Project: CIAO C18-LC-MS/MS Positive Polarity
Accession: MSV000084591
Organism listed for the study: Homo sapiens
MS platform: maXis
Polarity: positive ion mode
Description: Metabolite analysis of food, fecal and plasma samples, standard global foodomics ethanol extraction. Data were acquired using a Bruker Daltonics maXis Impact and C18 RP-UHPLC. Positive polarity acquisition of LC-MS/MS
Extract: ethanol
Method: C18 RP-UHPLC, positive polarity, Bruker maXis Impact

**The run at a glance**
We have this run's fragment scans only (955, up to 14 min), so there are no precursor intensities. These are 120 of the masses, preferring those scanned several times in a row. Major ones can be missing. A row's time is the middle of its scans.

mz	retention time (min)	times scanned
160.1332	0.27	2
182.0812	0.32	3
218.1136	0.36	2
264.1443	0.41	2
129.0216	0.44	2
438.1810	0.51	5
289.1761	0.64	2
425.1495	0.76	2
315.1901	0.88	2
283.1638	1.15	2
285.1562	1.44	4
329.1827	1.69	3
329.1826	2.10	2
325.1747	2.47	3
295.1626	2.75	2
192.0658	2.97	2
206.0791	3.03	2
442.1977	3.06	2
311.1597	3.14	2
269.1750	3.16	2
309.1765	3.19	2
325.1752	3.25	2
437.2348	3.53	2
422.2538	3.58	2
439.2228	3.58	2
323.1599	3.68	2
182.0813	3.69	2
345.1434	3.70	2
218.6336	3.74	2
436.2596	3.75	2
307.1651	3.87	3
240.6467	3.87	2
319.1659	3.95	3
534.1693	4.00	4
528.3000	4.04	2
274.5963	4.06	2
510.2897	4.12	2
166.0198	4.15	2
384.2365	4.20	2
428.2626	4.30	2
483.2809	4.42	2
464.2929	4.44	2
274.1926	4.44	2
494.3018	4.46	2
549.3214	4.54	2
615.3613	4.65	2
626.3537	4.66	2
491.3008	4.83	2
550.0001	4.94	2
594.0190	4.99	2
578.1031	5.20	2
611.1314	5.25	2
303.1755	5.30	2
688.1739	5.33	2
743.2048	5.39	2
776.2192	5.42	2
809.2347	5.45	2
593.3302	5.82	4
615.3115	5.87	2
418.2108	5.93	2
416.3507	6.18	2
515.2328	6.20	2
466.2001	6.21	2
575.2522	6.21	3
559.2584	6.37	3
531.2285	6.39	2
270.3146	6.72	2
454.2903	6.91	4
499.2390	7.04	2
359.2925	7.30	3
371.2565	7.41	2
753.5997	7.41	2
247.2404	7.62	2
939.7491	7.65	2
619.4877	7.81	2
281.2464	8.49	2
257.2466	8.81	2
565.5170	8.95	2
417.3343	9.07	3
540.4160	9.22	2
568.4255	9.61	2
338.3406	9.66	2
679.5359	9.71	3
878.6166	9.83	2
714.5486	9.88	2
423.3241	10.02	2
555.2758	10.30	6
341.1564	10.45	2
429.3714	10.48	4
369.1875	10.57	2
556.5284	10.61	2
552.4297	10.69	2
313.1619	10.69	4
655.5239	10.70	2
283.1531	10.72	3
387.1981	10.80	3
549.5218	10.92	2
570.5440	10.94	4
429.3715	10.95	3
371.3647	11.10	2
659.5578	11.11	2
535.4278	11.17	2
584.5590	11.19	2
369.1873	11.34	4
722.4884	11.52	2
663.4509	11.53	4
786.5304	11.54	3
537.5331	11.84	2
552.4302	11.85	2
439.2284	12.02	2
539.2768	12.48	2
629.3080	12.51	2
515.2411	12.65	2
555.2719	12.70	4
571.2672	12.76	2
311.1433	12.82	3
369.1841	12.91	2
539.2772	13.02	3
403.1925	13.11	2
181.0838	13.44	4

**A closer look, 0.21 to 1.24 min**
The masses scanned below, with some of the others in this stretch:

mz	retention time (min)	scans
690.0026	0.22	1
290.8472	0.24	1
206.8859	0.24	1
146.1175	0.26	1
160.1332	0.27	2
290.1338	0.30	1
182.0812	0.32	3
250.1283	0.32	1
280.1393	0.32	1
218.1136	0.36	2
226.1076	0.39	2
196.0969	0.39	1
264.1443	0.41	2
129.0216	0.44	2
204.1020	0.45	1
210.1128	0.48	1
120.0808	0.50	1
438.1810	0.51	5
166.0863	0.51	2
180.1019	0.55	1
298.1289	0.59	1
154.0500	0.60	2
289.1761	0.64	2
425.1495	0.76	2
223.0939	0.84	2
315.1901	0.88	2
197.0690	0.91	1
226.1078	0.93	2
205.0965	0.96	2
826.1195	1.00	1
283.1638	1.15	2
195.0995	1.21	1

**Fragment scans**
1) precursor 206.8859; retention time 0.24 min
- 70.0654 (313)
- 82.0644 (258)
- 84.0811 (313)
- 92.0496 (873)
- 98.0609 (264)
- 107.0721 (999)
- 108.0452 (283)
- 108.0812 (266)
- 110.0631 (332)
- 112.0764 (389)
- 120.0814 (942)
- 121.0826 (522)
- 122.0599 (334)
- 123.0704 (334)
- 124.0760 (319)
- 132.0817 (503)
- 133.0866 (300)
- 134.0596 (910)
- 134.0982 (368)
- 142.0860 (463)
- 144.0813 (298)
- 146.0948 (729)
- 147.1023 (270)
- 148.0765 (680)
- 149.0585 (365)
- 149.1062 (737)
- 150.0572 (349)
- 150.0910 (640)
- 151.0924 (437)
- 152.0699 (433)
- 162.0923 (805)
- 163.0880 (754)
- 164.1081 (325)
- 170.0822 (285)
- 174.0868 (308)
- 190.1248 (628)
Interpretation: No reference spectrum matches. Formula: undetermined.

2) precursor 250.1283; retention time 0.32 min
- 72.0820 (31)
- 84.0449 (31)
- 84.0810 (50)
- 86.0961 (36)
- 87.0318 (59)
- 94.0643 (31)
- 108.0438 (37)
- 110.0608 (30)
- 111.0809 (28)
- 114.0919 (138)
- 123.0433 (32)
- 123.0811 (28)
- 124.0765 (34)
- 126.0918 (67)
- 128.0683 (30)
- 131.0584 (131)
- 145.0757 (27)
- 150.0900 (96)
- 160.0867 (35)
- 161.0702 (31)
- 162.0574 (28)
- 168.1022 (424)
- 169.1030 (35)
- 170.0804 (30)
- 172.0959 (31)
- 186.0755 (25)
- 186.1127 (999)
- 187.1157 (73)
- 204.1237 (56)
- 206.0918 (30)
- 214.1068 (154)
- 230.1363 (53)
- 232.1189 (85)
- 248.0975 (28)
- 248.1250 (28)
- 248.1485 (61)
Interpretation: C10H20NO6+; most likely C10H19NO6 as [M+H]+. No structure assigned. Confidence 0.96. Class: Carboxylic acids and derivatives.
Peaks: 214.1068: C10H16NO4+ (2 H2O lost); 204.1237: C9H18NO4+ (CH2O2 lost); 186.1127: C9H16NO3+ (CH2O2 + H2O lost); 168.1022: C9H14NO2+; 150.0900: C9H12NO+; 126.0918: C7H12NO+ (C3H8O5 lost); 114.0919: C6H12NO+ (C4H8O5 lost); 84.0810: C5H10N+ (C5H10O6 lost)
Structure candidates for C10H19NO6 [M+H]+, most likely first: CC(C)C(NCC(=O)C(O)C(O)CO)C(=O)O (30%); O=C(O)CCCCNCC1(O)OCC(O)C1O (8%); not listed (62%)

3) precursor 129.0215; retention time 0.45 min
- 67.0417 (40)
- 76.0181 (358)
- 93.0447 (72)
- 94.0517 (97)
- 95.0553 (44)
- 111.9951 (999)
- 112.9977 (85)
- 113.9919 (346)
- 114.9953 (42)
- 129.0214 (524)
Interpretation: C5H6ClN2+; most likely C5H5ClN2 as [M+H]+. No structure assigned. Confidence 0.99. Class: Pyridines and derivatives.
Peaks: 129.0214: C5H6ClN2+ precursor; 111.9951: C5H3ClN+ (NH3 lost); 93.0447: C5H5N2+ (HCl lost)
Structure candidates for C5H5ClN2 [M+H]+, most likely first: 2-Amino-5-chloropyridine, Nc1ccc(Cl)cn1 (27%); 2-amino-4-chloropyridine, Nc1cc(Cl)ccn1 (12%); not listed (61%)

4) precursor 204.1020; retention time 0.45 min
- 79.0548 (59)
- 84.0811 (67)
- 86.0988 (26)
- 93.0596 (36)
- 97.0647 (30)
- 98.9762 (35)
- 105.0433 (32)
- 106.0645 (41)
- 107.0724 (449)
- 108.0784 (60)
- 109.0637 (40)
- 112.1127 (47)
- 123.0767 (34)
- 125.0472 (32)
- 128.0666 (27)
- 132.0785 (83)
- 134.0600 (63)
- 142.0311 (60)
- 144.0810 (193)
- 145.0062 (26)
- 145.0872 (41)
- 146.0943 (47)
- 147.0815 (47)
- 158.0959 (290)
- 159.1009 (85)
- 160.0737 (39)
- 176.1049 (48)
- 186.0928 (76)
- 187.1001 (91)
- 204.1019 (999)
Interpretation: The ion is C12H14NO2+. Confidence 0.99.
Peaks: 204.1019: C12H14NO2+ precursor; 158.0959: C11H12N+ (CH2O2 lost); 144.0810: C10H10N+ (C2H4O2 lost); 134.0600: C8H8NO+ (C4H6O lost); 109.0637: C7H9O+ (C5H5NO lost); 107.0724: C7H9N+•; 106.0645: C7H8N+ (C5H6O2 lost); 97.0647: C6H9O+ (C6H5NO lost); 84.0811: C5H10N+ (C7H4O2 lost); 79.0548: C6H7+ (C6H7NO2 lost)
Structure candidates for C12H13NO2 [M+H]+, most likely first: Cc1ccc(Cc2ccc(CO)o2)cn1 (in silico) (11%); not listed (89%)

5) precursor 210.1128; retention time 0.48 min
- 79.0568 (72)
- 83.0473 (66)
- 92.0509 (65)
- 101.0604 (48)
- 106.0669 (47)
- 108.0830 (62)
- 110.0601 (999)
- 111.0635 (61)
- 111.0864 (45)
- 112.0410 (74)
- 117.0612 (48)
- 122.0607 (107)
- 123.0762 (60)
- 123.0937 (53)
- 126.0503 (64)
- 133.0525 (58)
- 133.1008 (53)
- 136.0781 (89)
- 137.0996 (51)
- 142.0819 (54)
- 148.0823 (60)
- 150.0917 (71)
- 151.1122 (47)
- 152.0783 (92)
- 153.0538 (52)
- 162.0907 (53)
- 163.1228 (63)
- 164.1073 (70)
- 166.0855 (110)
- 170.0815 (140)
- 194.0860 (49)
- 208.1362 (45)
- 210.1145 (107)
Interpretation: Ion formula probably C11H16NO3+. Confidence 0.78.
Peaks: 170.0815: C8H12NO3+ (C3H4 lost); 166.0855: C9H12NO2+ (C2H4O lost); 164.1073: C10H14NO+ (CH2O2 lost); 162.0907: C10H12NO+ (CH4O2 lost); 153.0538: C8H9O3+ (C3H7N lost); 151.1122: C10H15O+ (CHNO2 lost); 150.0917: C9H12NO+ (C2H4O2 lost); 133.1008: C10H13+ (CH3NO3 lost); 110.0601: C6H8NO+ (C5H8O2 lost); 101.0604: C5H9O2+ (C6H7NO lost)

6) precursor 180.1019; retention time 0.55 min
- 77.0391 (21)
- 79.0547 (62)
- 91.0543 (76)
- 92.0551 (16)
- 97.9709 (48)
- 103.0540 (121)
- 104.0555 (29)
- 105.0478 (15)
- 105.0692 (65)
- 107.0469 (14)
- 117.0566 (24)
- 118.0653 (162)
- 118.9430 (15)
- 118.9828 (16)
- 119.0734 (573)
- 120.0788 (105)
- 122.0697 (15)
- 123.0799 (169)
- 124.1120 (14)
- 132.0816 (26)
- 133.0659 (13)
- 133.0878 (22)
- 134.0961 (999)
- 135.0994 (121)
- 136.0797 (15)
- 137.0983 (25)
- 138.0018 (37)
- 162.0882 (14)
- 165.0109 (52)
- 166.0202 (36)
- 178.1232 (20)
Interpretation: C10H14NO2+; most likely C10H13NO2 as [M+H]+. No structure assigned. Confidence 0.97.
Peaks: 134.0961: C9H12N+ (CH2O2 lost); 119.0734: C8H9N+•; 118.0653: C8H8N+ (C2H6O2 lost); 105.0692: C8H9+ (C2H5NO2 lost); 103.0540: C8H7+ (C2H7NO2 lost); 91.0543: C7H7+ (C3H7NO2 lost); 79.0547: C6H7+ (C4H7NO2 lost)
Structure candidates for C10H13NO2 [M+H]+, most likely first: N-Methylphenylalanine, CNC(Cc1ccccc1)C(=O)O (46%); not listed (54%)

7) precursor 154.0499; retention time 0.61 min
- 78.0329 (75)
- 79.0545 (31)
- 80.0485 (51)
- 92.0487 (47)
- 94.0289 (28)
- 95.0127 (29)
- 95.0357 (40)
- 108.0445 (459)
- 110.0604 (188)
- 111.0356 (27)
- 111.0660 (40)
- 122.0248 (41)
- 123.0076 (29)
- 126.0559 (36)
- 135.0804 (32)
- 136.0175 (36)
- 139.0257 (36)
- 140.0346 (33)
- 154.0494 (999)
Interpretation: C7H8NO3+; most likely C7H7NO3 as [M+H]+. No structure assigned. Confidence 0.97. Class: Pyridines and derivatives.
Peaks: 154.0494: C7H8NO3+ precursor; 140.0346: C6H6NO3+ (CH2 lost); 110.0604: C6H8NO+ (CO2 lost); 108.0445: C6H6NO+ (CH2O2 lost); 95.0127: C5H3O2+ (C2H5NO lost); 94.0289: C5H4NO+ (C2H4O2 lost); 92.0487: C6H6N+ (CH2O3 lost); 80.0485: C5H6N+ (C2H2O3 lost); 79.0545: C6H7+ (CHNO3 lost); 78.0329: C5H4N+ (C2H4O3 lost)
Structure candidates for C7H7NO3 [M+H]+, most likely first: 1-Methyl-6-oxo-1,6-dihydropyridine-3-carboxylic acid, Cn1cc(C(=O)O)ccc1=O (18%); not listed (82%)

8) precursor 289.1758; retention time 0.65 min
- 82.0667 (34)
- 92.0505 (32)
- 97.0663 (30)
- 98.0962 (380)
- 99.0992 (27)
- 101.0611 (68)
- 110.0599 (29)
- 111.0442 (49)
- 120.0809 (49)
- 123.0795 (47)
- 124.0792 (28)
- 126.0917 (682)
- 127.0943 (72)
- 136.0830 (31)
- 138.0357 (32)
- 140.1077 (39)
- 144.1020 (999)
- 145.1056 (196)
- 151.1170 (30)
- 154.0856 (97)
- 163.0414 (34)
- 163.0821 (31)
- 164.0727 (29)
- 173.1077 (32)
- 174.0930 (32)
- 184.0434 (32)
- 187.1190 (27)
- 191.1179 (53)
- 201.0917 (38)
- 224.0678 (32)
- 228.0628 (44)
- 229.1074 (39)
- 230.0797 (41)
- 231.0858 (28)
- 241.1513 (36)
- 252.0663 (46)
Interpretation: C13H25N2O5+; most likely C13H24N2O5 as [M+H]+. No structure assigned. Confidence 0.93. Class: Carboxylic acids and derivatives.
Peaks: 191.1179: C11H15N2O+; 154.0856: C8H12NO2+ (C5H13NO3 lost); 144.1020: C7H14NO2+ (C6H11NO3 lost); 126.0917: C7H12NO+ (C6H13NO4 lost); 120.0809: C8H10N+; 111.0442: C6H7O2+ (C7H18N2O3 lost); 98.0962: C6H12N+ (C7H13NO5 lost)

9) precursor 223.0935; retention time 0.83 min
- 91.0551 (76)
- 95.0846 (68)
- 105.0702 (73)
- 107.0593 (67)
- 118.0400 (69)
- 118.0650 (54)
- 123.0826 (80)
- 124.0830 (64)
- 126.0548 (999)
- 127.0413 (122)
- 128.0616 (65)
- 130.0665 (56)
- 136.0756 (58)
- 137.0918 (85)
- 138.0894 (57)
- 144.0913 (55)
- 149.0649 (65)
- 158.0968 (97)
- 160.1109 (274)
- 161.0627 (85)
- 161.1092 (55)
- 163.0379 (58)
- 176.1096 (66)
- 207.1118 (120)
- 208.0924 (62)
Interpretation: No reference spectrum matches. Formula: undetermined. Small ions: 118.0650 C8H8N+, 107.0593 C6H7N2+, 95.0846 C7H11+.

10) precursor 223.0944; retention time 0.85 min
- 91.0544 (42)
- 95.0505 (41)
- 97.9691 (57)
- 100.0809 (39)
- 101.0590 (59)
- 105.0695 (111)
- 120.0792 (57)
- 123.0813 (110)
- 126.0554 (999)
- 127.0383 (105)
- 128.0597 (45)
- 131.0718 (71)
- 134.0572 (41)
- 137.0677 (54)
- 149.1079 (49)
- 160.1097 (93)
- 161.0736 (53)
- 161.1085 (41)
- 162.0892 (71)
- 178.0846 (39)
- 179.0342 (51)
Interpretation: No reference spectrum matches. Formula: undetermined. Small ions: 105.0695 C8H9+.

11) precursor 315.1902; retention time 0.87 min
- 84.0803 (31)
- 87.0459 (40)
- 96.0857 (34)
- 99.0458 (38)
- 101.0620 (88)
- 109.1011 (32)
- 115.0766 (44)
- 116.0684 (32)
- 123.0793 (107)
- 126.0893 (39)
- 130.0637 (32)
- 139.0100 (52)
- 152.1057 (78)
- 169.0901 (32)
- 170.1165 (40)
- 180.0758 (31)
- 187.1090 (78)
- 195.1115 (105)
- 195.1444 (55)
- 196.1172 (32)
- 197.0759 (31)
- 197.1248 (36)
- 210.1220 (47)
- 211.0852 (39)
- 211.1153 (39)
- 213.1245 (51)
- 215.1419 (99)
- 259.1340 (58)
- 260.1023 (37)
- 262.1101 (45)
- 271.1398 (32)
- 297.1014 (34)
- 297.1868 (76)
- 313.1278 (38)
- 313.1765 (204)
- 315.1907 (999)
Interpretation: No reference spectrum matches. Formula: undetermined. Small ions: 109.1011 C8H13+, 84.0803 C5H10N+. Often a marker: 84.0803 (lysine or pipecolate immonium); isomers are possible.

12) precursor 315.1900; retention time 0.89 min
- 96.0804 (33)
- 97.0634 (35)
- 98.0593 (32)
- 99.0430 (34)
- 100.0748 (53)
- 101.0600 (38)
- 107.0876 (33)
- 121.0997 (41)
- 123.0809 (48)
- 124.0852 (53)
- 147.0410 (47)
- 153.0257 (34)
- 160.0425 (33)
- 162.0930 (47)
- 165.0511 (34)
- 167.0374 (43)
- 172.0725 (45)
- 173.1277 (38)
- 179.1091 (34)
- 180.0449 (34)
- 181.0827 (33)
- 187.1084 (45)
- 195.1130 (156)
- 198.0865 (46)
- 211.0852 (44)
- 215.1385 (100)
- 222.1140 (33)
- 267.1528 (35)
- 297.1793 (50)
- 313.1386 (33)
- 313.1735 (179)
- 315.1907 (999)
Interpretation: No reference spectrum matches. Formula candidates: C15H27N2O5+ 0.86. If right, neutral C15H26N2O5, [M+H]+. If C15H27N2O5+: fragment formulas: 297.1793 C15H25N2O4+, 215.1385 C10H19N2O3+, 195.1130 C10H15N2O2+, 173.1277 C8H17N2O2+, 165.0511 C4H9N2O5+, 121.0997 C9H13+, 101.0600 C5H9O2+, 100.0748 C5H10NO+, 99.0430 C5H7O2+, 98.0593 C5H8NO+, 96.0804 C6H10N+. Mass differences fit H2O to 297.1793.

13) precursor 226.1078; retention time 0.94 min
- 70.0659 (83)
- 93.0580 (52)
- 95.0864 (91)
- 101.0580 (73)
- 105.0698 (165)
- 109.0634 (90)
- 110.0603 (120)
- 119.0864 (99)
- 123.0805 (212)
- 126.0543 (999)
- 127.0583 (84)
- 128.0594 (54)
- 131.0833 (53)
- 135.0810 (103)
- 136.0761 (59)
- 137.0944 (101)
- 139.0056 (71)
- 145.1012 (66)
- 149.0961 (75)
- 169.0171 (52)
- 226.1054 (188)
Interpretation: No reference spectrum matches. Formula candidates: C11H16NO4+ 0.10. Small ions: 149.0961 C10H13O+, 136.0761 C8H10NO+, 135.0810 C9H11O+, 110.0603 C6H8NO+, 105.0698 C8H9+, 70.0659 C4H8N+.

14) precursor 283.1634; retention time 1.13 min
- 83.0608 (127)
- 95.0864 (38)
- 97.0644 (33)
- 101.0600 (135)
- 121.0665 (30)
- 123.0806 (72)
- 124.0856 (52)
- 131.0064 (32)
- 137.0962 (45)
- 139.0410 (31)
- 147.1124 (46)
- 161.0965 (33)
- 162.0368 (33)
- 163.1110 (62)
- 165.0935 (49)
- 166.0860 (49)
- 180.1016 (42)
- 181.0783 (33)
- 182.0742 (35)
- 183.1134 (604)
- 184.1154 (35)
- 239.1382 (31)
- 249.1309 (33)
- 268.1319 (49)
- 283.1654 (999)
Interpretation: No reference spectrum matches. Formula: undetermined. Small ions: 137.0962 C9H13O+, 101.0600 C5H9O2+, 83.0608 C4H7N2+.

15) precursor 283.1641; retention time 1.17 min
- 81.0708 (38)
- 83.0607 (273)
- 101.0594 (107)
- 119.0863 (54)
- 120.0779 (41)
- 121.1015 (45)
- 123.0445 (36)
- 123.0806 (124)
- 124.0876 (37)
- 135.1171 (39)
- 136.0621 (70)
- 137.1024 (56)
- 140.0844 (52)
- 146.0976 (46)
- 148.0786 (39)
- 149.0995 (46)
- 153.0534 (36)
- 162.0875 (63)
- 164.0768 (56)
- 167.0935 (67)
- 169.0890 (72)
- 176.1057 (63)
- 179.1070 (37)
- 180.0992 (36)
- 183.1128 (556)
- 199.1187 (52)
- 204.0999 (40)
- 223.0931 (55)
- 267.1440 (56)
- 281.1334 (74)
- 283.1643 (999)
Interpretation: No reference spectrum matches. Formula candidates: C14H23N2O4+ 0.33. Small ions: 135.1171 C10H15+, 121.1015 C9H13+, 83.0607 C4H7N2+.

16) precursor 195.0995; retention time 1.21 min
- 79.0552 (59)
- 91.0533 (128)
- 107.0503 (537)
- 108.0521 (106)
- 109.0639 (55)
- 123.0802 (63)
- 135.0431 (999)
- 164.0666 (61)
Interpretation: C11H15O3+; most likely C11H14O3 as [M+H]+. No structure assigned. Confidence 0.90.
Peaks: 135.0431: C8H7O2+ (C3H8O lost); 109.0639: C7H9O+ (C4H6O2 lost); 91.0533: C7H7+ (C4H8O3 lost)

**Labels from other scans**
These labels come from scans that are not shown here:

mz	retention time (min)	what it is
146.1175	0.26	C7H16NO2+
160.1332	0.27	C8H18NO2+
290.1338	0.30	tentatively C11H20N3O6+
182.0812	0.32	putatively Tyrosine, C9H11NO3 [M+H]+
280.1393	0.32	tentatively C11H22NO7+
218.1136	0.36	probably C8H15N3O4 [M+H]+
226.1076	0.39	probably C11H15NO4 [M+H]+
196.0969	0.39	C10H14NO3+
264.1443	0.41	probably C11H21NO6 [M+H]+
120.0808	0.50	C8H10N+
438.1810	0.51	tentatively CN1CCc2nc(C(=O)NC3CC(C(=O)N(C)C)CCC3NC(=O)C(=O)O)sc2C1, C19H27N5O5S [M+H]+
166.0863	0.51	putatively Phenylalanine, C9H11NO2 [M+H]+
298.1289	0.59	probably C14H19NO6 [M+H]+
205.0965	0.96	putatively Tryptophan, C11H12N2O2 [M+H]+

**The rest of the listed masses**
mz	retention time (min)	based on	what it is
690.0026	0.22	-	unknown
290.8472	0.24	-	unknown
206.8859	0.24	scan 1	unknown
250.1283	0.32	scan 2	probably C10H19NO6 [M+H]+
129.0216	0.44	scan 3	probably C5H5ClN2 [M+H]+
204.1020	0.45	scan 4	C12H14NO2+
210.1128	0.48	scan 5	tentatively C11H16NO3+
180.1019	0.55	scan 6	probably C10H13NO2 [M+H]+
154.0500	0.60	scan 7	probably C7H7NO3 [M+H]+
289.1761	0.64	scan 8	probably C13H24N2O5 [M+H]+
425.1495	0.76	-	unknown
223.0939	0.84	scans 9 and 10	unknown
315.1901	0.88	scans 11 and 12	unknown
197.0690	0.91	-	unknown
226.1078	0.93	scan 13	unknown
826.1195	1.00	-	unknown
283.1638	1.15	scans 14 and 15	unknown
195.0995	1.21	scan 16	probably C11H14O3 [M+H]+